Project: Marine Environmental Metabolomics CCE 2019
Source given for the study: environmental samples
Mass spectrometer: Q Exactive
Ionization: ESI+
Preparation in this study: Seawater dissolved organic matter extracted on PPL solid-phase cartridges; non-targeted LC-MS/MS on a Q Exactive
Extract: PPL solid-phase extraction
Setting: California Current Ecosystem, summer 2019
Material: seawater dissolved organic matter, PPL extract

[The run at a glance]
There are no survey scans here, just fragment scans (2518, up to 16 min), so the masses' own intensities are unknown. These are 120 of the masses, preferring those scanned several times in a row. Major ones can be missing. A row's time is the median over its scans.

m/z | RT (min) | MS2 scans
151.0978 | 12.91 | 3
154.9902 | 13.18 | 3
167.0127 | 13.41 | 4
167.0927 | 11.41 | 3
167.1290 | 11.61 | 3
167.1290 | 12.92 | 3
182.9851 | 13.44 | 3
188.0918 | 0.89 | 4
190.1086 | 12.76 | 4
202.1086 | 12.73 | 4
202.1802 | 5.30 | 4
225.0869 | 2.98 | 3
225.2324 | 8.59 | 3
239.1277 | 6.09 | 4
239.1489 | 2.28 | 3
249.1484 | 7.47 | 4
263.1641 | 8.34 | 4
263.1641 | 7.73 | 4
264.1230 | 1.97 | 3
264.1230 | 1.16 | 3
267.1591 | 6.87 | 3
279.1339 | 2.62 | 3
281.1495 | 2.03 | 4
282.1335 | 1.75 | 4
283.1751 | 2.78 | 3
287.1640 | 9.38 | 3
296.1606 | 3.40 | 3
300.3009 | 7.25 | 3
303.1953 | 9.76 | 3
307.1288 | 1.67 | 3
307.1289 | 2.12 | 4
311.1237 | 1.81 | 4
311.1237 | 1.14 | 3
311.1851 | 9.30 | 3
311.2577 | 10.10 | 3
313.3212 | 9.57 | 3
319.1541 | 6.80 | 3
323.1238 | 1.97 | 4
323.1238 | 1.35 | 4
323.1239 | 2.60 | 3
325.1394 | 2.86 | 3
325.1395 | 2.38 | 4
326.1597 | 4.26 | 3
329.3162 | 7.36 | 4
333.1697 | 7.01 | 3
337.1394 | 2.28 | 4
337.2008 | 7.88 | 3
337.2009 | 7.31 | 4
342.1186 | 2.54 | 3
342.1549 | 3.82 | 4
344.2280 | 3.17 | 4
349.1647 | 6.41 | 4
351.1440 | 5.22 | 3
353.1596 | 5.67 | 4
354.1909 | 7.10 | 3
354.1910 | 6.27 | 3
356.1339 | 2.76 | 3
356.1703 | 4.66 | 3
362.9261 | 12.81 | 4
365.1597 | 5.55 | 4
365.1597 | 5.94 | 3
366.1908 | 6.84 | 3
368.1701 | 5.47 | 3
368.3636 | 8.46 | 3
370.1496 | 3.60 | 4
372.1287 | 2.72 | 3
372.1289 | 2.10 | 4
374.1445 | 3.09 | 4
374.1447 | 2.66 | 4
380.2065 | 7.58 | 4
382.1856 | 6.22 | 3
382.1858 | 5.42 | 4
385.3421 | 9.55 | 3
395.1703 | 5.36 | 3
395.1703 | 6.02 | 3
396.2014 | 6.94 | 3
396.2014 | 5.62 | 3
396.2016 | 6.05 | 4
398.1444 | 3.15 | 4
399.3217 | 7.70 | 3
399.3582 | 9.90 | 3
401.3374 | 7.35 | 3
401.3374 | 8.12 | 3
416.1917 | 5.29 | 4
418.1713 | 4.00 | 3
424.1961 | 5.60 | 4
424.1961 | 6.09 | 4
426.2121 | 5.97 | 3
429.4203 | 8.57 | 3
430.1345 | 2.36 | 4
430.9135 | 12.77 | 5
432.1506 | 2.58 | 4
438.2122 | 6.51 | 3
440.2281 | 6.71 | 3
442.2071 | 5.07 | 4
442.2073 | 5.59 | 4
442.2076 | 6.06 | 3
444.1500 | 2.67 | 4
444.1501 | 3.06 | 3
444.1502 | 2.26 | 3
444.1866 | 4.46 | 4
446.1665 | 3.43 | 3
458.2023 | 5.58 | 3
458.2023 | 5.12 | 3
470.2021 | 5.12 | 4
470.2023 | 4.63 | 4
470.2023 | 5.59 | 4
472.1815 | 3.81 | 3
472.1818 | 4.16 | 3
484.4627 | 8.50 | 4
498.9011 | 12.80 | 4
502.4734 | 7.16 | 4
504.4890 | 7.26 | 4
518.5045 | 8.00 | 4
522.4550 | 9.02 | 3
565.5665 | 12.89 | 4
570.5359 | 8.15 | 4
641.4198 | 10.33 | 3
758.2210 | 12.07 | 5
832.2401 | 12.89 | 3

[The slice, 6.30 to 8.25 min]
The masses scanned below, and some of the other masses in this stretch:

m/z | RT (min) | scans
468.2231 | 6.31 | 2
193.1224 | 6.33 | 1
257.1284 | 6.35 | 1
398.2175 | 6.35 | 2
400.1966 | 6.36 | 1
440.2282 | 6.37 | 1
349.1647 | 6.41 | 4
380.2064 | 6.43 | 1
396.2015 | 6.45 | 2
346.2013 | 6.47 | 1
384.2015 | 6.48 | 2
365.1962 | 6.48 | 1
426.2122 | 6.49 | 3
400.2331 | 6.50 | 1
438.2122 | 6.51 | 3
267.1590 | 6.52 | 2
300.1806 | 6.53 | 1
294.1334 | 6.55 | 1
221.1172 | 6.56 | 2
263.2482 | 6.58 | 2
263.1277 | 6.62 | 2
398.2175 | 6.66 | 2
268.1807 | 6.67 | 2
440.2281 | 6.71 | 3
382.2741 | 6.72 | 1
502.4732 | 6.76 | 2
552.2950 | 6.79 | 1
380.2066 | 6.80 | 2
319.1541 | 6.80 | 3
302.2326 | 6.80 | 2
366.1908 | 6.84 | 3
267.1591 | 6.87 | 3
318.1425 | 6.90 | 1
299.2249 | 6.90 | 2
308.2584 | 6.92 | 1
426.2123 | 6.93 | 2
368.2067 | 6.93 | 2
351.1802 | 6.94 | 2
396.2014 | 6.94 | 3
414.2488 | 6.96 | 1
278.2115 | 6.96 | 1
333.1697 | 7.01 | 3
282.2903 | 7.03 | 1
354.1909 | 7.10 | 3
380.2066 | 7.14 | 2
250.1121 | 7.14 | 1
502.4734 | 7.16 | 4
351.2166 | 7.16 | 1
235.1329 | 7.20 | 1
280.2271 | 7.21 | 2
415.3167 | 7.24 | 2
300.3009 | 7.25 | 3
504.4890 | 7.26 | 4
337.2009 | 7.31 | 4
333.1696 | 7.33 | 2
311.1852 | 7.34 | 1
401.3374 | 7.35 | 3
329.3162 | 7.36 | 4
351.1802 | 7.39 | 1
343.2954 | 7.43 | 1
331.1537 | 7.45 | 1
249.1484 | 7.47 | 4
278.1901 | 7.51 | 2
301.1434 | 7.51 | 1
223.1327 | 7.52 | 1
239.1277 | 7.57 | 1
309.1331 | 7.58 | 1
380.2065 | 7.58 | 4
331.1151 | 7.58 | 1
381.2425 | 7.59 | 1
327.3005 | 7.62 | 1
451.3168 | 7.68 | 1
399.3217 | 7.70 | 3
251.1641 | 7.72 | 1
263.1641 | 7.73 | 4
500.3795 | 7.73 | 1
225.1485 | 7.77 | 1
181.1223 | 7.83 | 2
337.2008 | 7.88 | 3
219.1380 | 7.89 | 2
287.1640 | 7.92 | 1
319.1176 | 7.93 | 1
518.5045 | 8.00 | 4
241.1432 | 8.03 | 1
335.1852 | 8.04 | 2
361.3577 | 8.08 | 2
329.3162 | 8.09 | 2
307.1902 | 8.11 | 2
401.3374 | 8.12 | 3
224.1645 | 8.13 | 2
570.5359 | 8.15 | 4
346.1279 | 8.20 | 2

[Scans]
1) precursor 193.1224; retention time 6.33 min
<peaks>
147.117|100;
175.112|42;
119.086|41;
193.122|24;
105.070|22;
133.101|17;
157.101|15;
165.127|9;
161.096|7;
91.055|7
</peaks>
The ion is C12H17O2+. (p = 1.00).
Peak formulas, by exact mass:
m/z 193.122 precursor
m/z 175.112 C12H15O+ (loss of H2O)
m/z 165.127 C11H17O+ (loss of CO)
m/z 161.096 C11H13O+ (loss of CH4O)
m/z 157.101 C12H13+ (loss of 2 H2O)
m/z 147.117 C11H15+ (loss of CH2O2)
m/z 119.086 C9H11+ (loss of C3H6O2)
m/z 105.070 C8H9+ (loss of C4H8O2)
m/z 91.055 C7H7+

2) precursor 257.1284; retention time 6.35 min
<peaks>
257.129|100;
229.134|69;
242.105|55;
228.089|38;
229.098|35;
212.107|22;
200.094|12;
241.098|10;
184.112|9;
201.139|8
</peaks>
The ion is C15H17N2O2+. (p = 1.00).
Peak formulas, by exact mass:
m/z 257.129 precursor
m/z 242.105 C14H14N2O2+•
m/z 241.098 C14H13N2O2+ (loss of CH4)
m/z 229.134 C14H17N2O+ (loss of CO)
m/z 229.098 C13H13N2O2+ (loss of C2H4)
m/z 212.107 C14H14NO+ (loss of CH3NO)
m/z 201.139 C13H17N2+ (loss of C2O2)
m/z 200.094 C12H12N2O+•
m/z 184.112 C13H14N+ (loss of C2H3NO2)

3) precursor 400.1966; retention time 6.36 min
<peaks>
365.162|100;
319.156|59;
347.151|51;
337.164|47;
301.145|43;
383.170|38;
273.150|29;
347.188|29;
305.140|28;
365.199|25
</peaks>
C19H30NO8+; most likely C19H26O8 as [M+NH4]+. No structure assigned. (p = 0.93).
Peak formulas, by exact mass:
m/z 365.162 C19H25O7+ (loss of H2O + NH3)
m/z 347.151 C19H23O6+ (loss of 2 H2O + NH3)
m/z 273.150 C17H21O3+

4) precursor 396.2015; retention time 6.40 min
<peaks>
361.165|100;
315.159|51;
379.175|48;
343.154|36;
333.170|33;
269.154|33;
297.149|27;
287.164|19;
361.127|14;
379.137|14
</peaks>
C20H30NO7+; most likely C20H26O7 as [M+NH4]+. No structure assigned. (p = 0.97).
Peak formulas, by exact mass:
m/z 379.175 C20H27O7+ (loss of NH3)
m/z 361.165 C20H25O6+ (loss of H2O + NH3)
m/z 343.154 C20H23O5+ (loss of 2 H2O + NH3)
m/z 333.170 C19H25O5+ (loss of CH5NO2)
m/z 315.159 C19H23O4+
m/z 297.149 C19H21O3+
m/z 287.164 C18H23O3+
m/z 269.154 C18H21O2+

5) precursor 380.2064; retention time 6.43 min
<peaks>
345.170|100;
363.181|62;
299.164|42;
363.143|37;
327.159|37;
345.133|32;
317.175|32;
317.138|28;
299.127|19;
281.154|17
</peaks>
C20H30NO6+; most likely C20H26O6 as [M+NH4]+. No structure assigned. (p = 0.96).
Peak formulas, by exact mass:
m/z 363.181 C20H27O6+ (loss of NH3)
m/z 345.170 C20H25O5+ (loss of H2O + NH3)
m/z 317.175 C19H25O4+ (loss of CH5NO2)
m/z 281.154 C19H21O2+

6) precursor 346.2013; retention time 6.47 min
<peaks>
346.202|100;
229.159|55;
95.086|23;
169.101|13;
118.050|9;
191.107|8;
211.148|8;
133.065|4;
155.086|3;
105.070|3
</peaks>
The ion is C20H28NO4+. (p = 1.00).
Peak formulas, by exact mass:
m/z 346.202 precursor
m/z 229.159 C16H21O+
m/z 211.148 C16H19+
m/z 191.107 C12H15O2+
m/z 169.101 C13H13+
m/z 155.086 C12H11+
m/z 133.065 C9H9O+
m/z 118.050 C4H8NO3+
m/z 105.070 C8H9+
m/z 95.086 C7H11+

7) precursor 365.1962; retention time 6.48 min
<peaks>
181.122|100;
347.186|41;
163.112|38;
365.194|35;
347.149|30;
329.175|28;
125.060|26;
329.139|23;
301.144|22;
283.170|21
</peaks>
C20H29O6+; most likely C20H28O6 as [M+H]+. No structure assigned. (p = 0.77).
Peak formulas, by exact mass:
m/z 365.194 precursor
m/z 347.186 C20H27O5+ (loss of H2O)
m/z 329.175 C20H25O4+ (loss of 2 H2O)
m/z 301.144 C18H21O4+
m/z 283.170 C19H23O2+
m/z 181.122 C11H17O2+
m/z 163.112 C11H15O+
m/z 125.060 C7H9O2+

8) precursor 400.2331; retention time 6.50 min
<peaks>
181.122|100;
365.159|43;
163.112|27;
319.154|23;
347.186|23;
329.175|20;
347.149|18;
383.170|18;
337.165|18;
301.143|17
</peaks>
C20H34NO7+; most likely C20H30O7 as [M+NH4]+. No structure assigned. (p = 0.93).
Peak formulas, by exact mass:
m/z 347.186 C20H27O5+ (loss of 2 H2O + NH3)
m/z 337.165 C18H25O6+
m/z 329.175 C20H25O4+
m/z 319.154 C18H23O5+
m/z 301.143 C18H21O4+
m/z 181.122 C11H17O2+
m/z 163.112 C11H15O+

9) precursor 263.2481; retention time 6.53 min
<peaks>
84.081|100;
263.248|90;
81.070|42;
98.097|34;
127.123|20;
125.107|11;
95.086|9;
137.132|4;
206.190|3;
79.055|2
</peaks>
The ion is C17H31N2+. (p = 0.99).
Peak formulas, by exact mass:
m/z 263.248 precursor
m/z 127.123 C7H15N2+
m/z 125.107 C7H13N2+
m/z 98.097 C6H12N+
m/z 95.086 C7H11+
m/z 84.081 C5H10N+
m/z 81.070 C6H9+

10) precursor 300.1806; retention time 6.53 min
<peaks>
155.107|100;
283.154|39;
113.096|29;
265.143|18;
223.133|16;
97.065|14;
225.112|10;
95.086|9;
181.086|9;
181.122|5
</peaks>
C15H26NO5+; most likely C15H22O5 as [M+NH4]+. No structure assigned. (p = 0.99).
Peak formulas, by exact mass:
m/z 225.112 C12H17O4+ (loss of C3H9NO)
m/z 223.133 C13H19O3+ (loss of C2H7NO2)
m/z 181.122 C11H17O2+
m/z 181.086 C10H13O3+
m/z 155.107 C9H15O2+
m/z 113.096 C7H13O+
m/z 97.065 C6H9O+
m/z 95.086 C7H11+

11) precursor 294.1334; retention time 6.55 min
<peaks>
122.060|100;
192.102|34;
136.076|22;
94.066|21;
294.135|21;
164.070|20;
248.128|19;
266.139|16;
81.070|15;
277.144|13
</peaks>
The ion is C15H20NO5+. (p = 1.00).
Peak formulas, by exact mass:
m/z 294.135 precursor
m/z 266.139 C14H20NO4+ (loss of CO)
m/z 248.128 C14H18NO3+ (loss of CH2O2)
m/z 192.102 C11H14NO2+
m/z 164.070 C9H10NO2+
m/z 136.076 C8H10NO+
m/z 122.060 C7H8NO+
m/z 94.066 C6H8N+
m/z 81.070 C6H9+

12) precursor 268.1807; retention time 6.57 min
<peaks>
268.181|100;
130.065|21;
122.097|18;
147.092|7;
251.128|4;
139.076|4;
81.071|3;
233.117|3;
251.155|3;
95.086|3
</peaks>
C17H22N3+; most likely C17H21N3 as [M+H]+. No structure assigned. (p = 0.97). Class: Benzene and substituted derivatives.
Ranked candidates for C17H21N3 [M+H]+:
1,2-bis(2-ethylphenyl)guanidine, CCc1ccccc1N=C(N)Nc1ccccc1CC (0.10)
none of these (0.90)
Peak formulas, by exact mass:
m/z 268.181 precursor
m/z 251.155 C17H19N2+ (loss of NH3)
m/z 147.092 C9H11N2+
m/z 130.065 C9H8N+
m/z 122.097 C8H12N+
m/z 95.086 C7H11+
m/z 81.071 C6H9+

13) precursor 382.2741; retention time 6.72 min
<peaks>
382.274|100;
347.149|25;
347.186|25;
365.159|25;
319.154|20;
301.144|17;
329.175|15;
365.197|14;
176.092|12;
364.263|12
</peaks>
Formula: undetermined. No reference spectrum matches.

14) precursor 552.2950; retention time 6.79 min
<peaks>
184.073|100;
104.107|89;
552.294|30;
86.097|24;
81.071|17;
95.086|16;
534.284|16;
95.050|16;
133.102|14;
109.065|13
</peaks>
Tentative formulas, best first: C32H42NO7+ 0.88. Under C32H42NO7+: assigned product ions: 109.065 C7H9O+, 104.107 C5H14NO+, 95.086 C7H11+, 95.050 C6H7O+, 86.097 C5H12N+, 81.071 C6H9+. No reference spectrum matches.

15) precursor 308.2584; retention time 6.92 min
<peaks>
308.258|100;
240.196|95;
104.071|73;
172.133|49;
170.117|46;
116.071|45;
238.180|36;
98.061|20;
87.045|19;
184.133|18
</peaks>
The ion is C19H34NO2+. (p = 1.00).
Peak formulas, by exact mass:
m/z 308.258 precursor
m/z 240.196 C14H26NO2+ (loss of C5H8)
m/z 238.180 C14H24NO2+ (loss of C5H10)
m/z 184.133 C10H18NO2+
m/z 172.133 C9H18NO2+
m/z 170.117 C9H16NO2+
m/z 116.071 C5H10NO2+
m/z 104.071 C4H10NO2+
m/z 98.061 C5H8NO+
m/z 87.045 C4H7O2+

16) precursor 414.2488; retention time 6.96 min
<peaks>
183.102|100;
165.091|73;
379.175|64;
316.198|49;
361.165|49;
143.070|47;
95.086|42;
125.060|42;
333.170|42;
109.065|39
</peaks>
The ion is C21H36NO7+. (p = 0.95).
Peak formulas, by exact mass:
m/z 333.170 C19H25O5+
m/z 183.102 C10H15O3+
m/z 165.091 C10H13O2+
m/z 143.070 C7H11O3+
m/z 125.060 C7H9O2+
m/z 109.065 C7H9O+
m/z 95.086 C7H11+

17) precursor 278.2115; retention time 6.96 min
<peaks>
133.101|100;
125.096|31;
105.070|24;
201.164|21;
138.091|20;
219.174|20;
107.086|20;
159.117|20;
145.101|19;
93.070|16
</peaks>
The ion is C17H28NO2+. (p = 0.99).
Peak formulas, by exact mass:
m/z 219.174 C15H23O+ (loss of C2H5NO)
m/z 201.164 C15H21+ (loss of C2H7NO2)
m/z 159.117 C12H15+
m/z 138.091 C8H12NO+
m/z 125.096 C8H13O+
m/z 107.086 C8H11+
m/z 105.070 C8H9+
m/z 93.070 C7H9+

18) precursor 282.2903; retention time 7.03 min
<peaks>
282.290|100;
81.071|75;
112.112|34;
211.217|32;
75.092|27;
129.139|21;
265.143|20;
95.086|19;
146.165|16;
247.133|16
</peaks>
C17H36N3+; most likely C17H35N3 as [M+H]+. No structure assigned. (p = 0.94).
Ranked candidates for C17H35N3 [M+H]+:
CC(C)=CCCC(C)=CCNCCCNCCCCN (in silico) (0.08)
CC(C)=CCCC(C)=CCNCCCCNCCCN (in silico) (0.06)
none of these (0.86)
Peak formulas, by exact mass:
m/z 282.290 precursor
m/z 211.217 C13H27N2+ (loss of C4H9N)
m/z 146.165 C7H20N3+
m/z 129.139 C7H17N2+
m/z 112.112 C7H14N+
m/z 95.086 C7H11+
m/z 81.071 C6H9+
m/z 75.092 C3H11N2+

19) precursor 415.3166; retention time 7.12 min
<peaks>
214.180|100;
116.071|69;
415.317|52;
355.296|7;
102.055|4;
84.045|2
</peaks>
C22H43N2O5+; most likely C22H42N2O5 as [M+H]+. No structure assigned. (p = 0.83).
Peak formulas, by exact mass:
m/z 415.317 precursor
m/z 355.296 C20H39N2O3+ (loss of C2H4O2)
m/z 214.180 C12H24NO2+
m/z 116.071 C5H10NO2+

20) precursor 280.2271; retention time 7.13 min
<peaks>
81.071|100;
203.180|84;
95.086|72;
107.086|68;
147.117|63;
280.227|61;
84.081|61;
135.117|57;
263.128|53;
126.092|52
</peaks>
The ion is C17H30NO2+. (p = 0.95). Class: Prenol lipids.
Peak formulas, by exact mass:
m/z 280.227 precursor
m/z 203.180 C15H23+ (loss of C2H7NO2)
m/z 147.117 C11H15+
m/z 135.117 C10H15+
m/z 126.092 C7H12NO+
m/z 107.086 C8H11+
m/z 95.086 C7H11+
m/z 84.081 C5H10N+
m/z 81.071 C6H9+

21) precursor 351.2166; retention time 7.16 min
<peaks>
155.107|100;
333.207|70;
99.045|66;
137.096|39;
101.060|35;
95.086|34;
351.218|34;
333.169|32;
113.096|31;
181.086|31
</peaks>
The ion is C20H31O5+. (p = 1.00).
Peak formulas, by exact mass:
m/z 351.218 precursor
m/z 333.207 C20H29O4+ (loss of H2O)
m/z 181.086 C10H13O3+
m/z 155.107 C9H15O2+
m/z 137.096 C9H13O+
m/z 113.096 C7H13O+
m/z 101.060 C5H9O2+
m/z 99.045 C5H7O2+
m/z 95.086 C7H11+

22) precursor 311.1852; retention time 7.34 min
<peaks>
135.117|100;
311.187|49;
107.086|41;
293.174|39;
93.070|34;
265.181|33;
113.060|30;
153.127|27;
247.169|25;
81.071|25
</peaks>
The ion is C17H27O5+. (p = 0.98).
Peak formulas, by exact mass:
m/z 311.187 precursor
m/z 265.181 C16H25O3+ (loss of CH2O2)
m/z 247.169 C16H23O2+ (loss of CH2O2 + H2O)
m/z 153.127 C10H17O+
m/z 135.117 C10H15+
m/z 113.060 C6H9O2+
m/z 107.086 C8H11+
m/z 93.070 C7H9+
m/z 81.071 C6H9+

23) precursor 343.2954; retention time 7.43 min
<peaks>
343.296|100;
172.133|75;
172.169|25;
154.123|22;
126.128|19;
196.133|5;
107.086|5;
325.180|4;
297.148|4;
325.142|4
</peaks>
The ion is C19H39N2O3+. (p = 1.00).
Peak formulas, by exact mass:
m/z 343.296 precursor
m/z 172.169 C10H22NO+
m/z 172.133 C9H18NO2+
m/z 154.123 C9H16NO+
m/z 126.128 C8H16N+
m/z 107.086 C8H11+

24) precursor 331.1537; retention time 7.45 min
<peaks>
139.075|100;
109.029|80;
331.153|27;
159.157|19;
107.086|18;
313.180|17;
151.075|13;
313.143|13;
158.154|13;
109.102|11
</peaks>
The ion is C19H23O5+. (p = 1.00).
Peak formulas, by exact mass:
m/z 331.153 precursor
m/z 151.075 C9H11O2+
m/z 139.075 C8H11O2+
m/z 109.102 C8H13+
m/z 109.029 C6H5O2+
m/z 107.086 C8H11+

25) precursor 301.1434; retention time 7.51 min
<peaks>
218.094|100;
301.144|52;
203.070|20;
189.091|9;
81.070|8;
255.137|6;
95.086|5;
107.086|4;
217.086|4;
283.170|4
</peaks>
The ion is C18H21O4+. (p = 0.98).
Peak formulas, by exact mass:
m/z 301.144 precursor
m/z 218.094 C13H14O3+•
m/z 217.086 C13H13O3+ (loss of C5H8O)
m/z 203.070 C12H11O3+ (loss of C6H10O)
m/z 189.091 C12H13O2+
m/z 107.086 C8H11+
m/z 95.086 C7H11+
m/z 81.070 C6H9+

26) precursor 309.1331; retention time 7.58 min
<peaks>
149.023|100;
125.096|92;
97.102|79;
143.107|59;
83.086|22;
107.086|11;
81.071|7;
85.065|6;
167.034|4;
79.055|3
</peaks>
Likely Mono-(2-ethyl-5-carboxypentyl) phthalate, CCC(CCCC(=O)O)COC(=O)c1ccccc1C(=O)O or a close isomer (C16H20O6, [M+H]+). (p = 0.80).
Ranked candidates for C16H20O6 [M+H]+:
Mono-(2-ethyl-5-carboxypentyl) phthalate, CCC(CCCC(=O)O)COC(=O)c1ccccc1C(=O)O (0.48)
mono[2-(carboxymethyl)hexyl] phthalate, CCCCC(COC(=O)c1ccccc1C(=O)O)CC(=O)O (0.18)
mono(7-carboxyheptyl) phthalate, O=C(O)CCCCCCCOC(=O)c1ccccc1C(=O)O (0.04)
Mono(2-ethyl-5-carboxypentyl) terephthalate, CCC(CCCC(=O)O)COC(=O)c1ccc(C(=O)O)cc1 (0.03)
none of these (0.27)
Peak formulas, by exact mass:
m/z 167.034 C8H7O4+
m/z 149.023 C8H5O3+
m/z 143.107 C8H15O2+
m/z 125.096 C8H13O+
m/z 107.086 C8H11+
m/z 97.102 C7H13+
m/z 85.065 C5H9O+
m/z 83.086 C6H11+
m/z 81.071 C6H9+

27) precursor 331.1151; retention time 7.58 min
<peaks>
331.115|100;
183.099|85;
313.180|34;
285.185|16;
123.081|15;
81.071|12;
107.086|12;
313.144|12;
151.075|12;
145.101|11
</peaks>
Elutes with scan 26, and the two masses fit one molecule, C16H20O6, as [M+H]+ there and [M+Na]+ here. So this ion is probably C16H20NaO6+.
Peak formulas, by exact mass:
m/z 331.115 precursor
m/z 183.099 C8H16NaO3+
m/z 151.075 C9H11O2+
m/z 123.081 C8H11O+
m/z 107.086 C8H11+
m/z 81.071 C6H9+

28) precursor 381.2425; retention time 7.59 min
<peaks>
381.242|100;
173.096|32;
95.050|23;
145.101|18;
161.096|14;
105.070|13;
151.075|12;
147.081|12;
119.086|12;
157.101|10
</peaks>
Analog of Gestodene (C#CC1(O)C=CC2C3CCC4=CC(=O)CCC4C3CCC21CC); mass difference +70.0419, +C4H6O. (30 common, 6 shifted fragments) So [M+H]+ of C25H32O3. The formula is firmer than the structure.
Peak formulas, by exact mass:
m/z 381.242 precursor
m/z 173.096 C12H13O+
m/z 161.096 C11H13O+
m/z 157.101 C12H13+
m/z 151.075 C9H11O2+
m/z 147.081 C10H11O+
m/z 119.086 C9H11+
m/z 105.070 C8H9+

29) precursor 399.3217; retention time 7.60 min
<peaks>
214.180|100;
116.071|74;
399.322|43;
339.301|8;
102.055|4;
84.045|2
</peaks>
Best ion formula, uncertain: C22H43N2O4+. (p = 0.64).
Peak formulas, by exact mass:
m/z 399.322 precursor
m/z 339.301 C20H39N2O2+ (loss of C2H4O2)
m/z 214.180 C12H24NO2+
m/z 116.071 C5H10NO2+

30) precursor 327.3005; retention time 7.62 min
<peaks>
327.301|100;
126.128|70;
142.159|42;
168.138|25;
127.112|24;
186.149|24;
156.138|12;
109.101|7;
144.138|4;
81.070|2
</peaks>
C19H39N2O2+; most likely C19H38N2O2 as [M+H]+. No structure assigned. (p = 0.84).
Peak formulas, by exact mass:
m/z 327.301 precursor
m/z 186.149 C10H20NO2+
m/z 168.138 C10H18NO+
m/z 156.138 C9H18NO+
m/z 144.138 C8H18NO+
m/z 142.159 C9H20N+
m/z 127.112 C8H15O+
m/z 126.128 C8H16N+
m/z 109.101 C8H13+

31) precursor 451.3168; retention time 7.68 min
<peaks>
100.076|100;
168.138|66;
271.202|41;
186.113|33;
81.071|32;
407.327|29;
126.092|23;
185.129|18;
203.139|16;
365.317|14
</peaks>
C25H43N2O5+; most likely C25H42N2O5 as [M+H]+. No structure assigned. (p = 0.87).
Peak formulas, by exact mass:
m/z 365.317 C22H41N2O2+ (loss of C3H2O3)
m/z 271.202 C14H27N2O3+
m/z 203.139 C9H19N2O3+
m/z 186.113 C9H16NO3+
m/z 185.129 C9H17N2O2+
m/z 168.138 C10H18NO+
m/z 126.092 C7H12NO+
m/z 100.076 C5H10NO+
m/z 81.071 C6H9+

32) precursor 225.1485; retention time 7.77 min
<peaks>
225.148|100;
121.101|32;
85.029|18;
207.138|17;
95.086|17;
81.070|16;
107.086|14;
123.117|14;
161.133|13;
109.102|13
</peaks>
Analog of Walleminone (C=C1CC(O)C(O)C(C)C(=O)CC2C1CC2(C)C); mass difference -28.0313, -C2H4. (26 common, 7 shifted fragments) Likely C13H20O3, observed as [M+H]+. Treat the relationship as a lead only.
Peak formulas, by exact mass:
m/z 225.148 precursor
m/z 207.138 C13H19O2+ (loss of H2O)
m/z 161.133 C12H17+ (loss of CH2O2 + H2O)
m/z 123.117 C9H15+
m/z 109.102 C8H13+
m/z 107.086 C8H11+
m/z 95.086 C7H11+
m/z 85.029 C4H5O2+
m/z 81.070 C6H9+

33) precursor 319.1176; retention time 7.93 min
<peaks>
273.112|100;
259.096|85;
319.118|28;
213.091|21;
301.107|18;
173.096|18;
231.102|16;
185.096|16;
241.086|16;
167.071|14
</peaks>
C17H19O6+; most likely C17H18O6 as [M+H]+. No structure assigned. (p = 0.85).
Peak formulas, by exact mass:
m/z 319.118 precursor
m/z 301.107 C17H17O5+ (loss of H2O)
m/z 273.112 C16H17O4+ (loss of CH2O2)
m/z 259.096 C15H15O4+ (loss of C2H4O2)
m/z 241.086 C15H13O3+ (loss of C2H6O3)
m/z 231.102 C14H15O3+ (loss of C3H4O3)
m/z 213.091 C14H13O2+
m/z 185.096 C13H13O+
m/z 173.096 C12H13O+
m/z 167.071 C9H11O3+

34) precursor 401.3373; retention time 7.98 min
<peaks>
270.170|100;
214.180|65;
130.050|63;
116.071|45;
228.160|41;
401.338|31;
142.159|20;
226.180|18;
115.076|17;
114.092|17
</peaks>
C22H45N2O4+; most likely C22H44N2O4 as [M+H]+. No structure assigned. This scan alone may not settle the call. (p = 0.91).
Peak formulas, by exact mass:
m/z 401.338 precursor
m/z 228.160 C12H22NO3+
m/z 226.180 C13H24NO2+
m/z 214.180 C12H24NO2+
m/z 142.159 C9H20N+
m/z 130.050 C5H8NO3+
m/z 116.071 C5H10NO2+
m/z 115.076 C6H11O2+
m/z 114.092 C6H12NO+

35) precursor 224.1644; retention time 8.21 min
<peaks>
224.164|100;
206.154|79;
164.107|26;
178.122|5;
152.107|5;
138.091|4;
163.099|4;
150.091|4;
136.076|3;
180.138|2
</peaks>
C13H22NO2+; most likely C13H21NO2 as [M+H]+. No structure assigned. (p = 0.85).
Peak formulas, by exact mass:
m/z 224.164 precursor
m/z 206.154 C13H20NO+ (loss of H2O)
m/z 178.122 C11H16NO+ (loss of C2H6O)
m/z 164.107 C10H14NO+ (loss of C3H8O)
m/z 152.107 C9H14NO+ (loss of C4H8O)
m/z 150.091 C9H12NO+ (loss of C4H10O)
m/z 138.091 C8H12NO+ (loss of C5H10O)

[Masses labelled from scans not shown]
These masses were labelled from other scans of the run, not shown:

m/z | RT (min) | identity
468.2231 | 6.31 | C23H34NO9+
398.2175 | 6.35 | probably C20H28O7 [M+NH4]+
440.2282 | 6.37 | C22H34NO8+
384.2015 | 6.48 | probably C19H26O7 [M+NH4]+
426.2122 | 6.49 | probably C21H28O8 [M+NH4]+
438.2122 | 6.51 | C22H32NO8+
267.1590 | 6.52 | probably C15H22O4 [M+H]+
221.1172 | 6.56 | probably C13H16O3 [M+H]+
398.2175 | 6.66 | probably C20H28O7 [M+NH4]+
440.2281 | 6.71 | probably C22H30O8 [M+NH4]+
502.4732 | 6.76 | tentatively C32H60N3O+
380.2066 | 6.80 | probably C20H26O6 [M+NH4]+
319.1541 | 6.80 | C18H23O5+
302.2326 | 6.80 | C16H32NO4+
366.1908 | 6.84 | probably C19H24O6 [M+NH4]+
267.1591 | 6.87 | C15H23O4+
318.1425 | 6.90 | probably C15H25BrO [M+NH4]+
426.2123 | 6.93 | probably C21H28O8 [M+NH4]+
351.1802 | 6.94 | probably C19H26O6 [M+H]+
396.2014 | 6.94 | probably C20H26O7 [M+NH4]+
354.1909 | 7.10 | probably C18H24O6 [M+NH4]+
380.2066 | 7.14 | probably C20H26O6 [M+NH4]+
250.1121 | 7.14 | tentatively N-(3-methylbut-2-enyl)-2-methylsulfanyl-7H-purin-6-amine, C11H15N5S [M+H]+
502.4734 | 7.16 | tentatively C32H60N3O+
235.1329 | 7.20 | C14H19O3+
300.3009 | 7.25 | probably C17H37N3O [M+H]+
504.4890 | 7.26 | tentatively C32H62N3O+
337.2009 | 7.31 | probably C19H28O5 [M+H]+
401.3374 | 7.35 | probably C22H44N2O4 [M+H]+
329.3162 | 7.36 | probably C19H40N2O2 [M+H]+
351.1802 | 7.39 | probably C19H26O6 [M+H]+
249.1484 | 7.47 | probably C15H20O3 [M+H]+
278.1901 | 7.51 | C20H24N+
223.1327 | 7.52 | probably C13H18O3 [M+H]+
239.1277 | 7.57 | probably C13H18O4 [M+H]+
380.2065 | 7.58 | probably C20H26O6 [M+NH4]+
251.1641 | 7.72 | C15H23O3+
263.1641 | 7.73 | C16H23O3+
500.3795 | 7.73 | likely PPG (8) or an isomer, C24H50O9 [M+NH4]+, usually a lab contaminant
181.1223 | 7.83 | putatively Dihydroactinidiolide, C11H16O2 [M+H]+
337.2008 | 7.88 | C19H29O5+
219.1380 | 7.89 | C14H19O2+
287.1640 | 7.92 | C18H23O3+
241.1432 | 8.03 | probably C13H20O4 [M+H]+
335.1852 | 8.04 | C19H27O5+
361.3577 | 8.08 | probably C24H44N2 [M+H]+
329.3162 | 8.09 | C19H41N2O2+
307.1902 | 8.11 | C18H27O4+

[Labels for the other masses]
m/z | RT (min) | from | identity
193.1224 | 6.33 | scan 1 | C12H17O2+
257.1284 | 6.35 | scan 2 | C15H17N2O2+
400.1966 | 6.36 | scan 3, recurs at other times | probably C19H26O8 [M+NH4]+ (perhaps background, or a peak's tail)
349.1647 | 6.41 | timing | probably [M+H-H2O]+ of the molecule that gives 384.2015 (C19H26O7)
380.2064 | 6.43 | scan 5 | probably C20H26O6 [M+NH4]+
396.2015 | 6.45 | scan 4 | probably C20H26O7 [M+NH4]+
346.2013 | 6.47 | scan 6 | C20H28NO4+
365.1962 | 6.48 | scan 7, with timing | probably [M+H-H2O]+ of the molecule that gives 400.2331 (C20H30O7)
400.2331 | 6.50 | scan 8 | probably C20H30O7 [M+NH4]+
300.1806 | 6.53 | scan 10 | probably C15H22O5 [M+NH4]+
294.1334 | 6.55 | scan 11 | C15H20NO5+
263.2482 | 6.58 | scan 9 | C17H31N2+
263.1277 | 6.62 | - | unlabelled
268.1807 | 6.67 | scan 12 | probably C17H21N3 [M+H]+
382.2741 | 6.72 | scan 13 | unlabelled
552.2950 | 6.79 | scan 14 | unlabelled
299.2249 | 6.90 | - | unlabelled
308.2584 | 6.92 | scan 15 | C19H34NO2+
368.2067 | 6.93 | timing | probably [M+NH4]+ of the molecule that gives 351.1802 (C19H26O6)
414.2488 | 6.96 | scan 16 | C21H36NO7+
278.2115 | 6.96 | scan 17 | C17H28NO2+
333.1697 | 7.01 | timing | probably [M+H-H2O]+ of the molecule that gives 351.1802 (C19H26O6)
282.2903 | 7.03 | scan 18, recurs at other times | probably C17H35N3 [M+H]+ (perhaps background, or a peak's tail)
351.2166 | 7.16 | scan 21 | C20H31O5+
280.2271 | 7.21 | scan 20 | C17H30NO2+
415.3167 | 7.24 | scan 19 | probably C22H42N2O5 [M+H]+
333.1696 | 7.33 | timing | probably [M+H-H2O]+ of the molecule that gives 351.1802 (C19H26O6)
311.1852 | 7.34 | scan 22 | C17H27O5+
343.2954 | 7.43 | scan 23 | C19H39N2O3+
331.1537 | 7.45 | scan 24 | C19H23O5+
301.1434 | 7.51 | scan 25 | C18H21O4+
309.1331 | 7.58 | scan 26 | likely Mono-(2-ethyl-5-carboxypentyl) phthalate or an isomer, C16H20O6 [M+H]+, usually a lab contaminant
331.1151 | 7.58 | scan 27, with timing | probably [M+Na]+ of the molecule that gives 309.1331 (likely Mono-(2-ethyl-5-carboxypentyl) phthalate or an isomer), usually a lab contaminant
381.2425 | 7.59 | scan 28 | probably C25H32O3 [M+H]+
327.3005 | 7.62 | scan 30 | probably C19H38N2O2 [M+H]+
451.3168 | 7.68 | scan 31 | probably C25H42N2O5 [M+H]+
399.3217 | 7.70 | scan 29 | tentatively C22H43N2O4+
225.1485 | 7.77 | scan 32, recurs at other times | probably C13H20O3 [M+H]+ (perhaps background, or a peak's tail)
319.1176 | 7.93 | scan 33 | probably C17H18O6 [M+H]+
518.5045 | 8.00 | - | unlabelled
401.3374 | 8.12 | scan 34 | probably C22H44N2O4 [M+H]+
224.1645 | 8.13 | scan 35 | probably C13H21NO2 [M+H]+
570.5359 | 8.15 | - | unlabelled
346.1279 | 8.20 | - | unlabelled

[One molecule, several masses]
- At 6.48 min, 2 masses probably come from one molecule, C19H26O7: 384.2015 [M+NH4]+ and 349.1647 [M+H-H2O]+.
- At 6.50 min, 2 masses probably come from one molecule, C20H30O7: 400.2331 [M+NH4]+ and 365.1962 [M+H-H2O]+.
- At 6.94 min, 3 masses probably come from one molecule, C19H26O6: 351.1802 [M+H]+, 368.2067 [M+NH4]+ and 333.1697 [M+H-H2O]+.
- At 7.39 min, 2 masses probably come from one molecule, C19H26O6: 351.1802 [M+H]+ and 333.1696 [M+H-H2O]+.
- At 7.58 min, 2 masses probably come from one molecule, likely Mono-(2-ethyl-5-carboxypentyl) phthalate or an isomer (C16H20O6), usually a lab contaminant: 309.1331 [M+H]+ and 331.1151 [M+Na]+.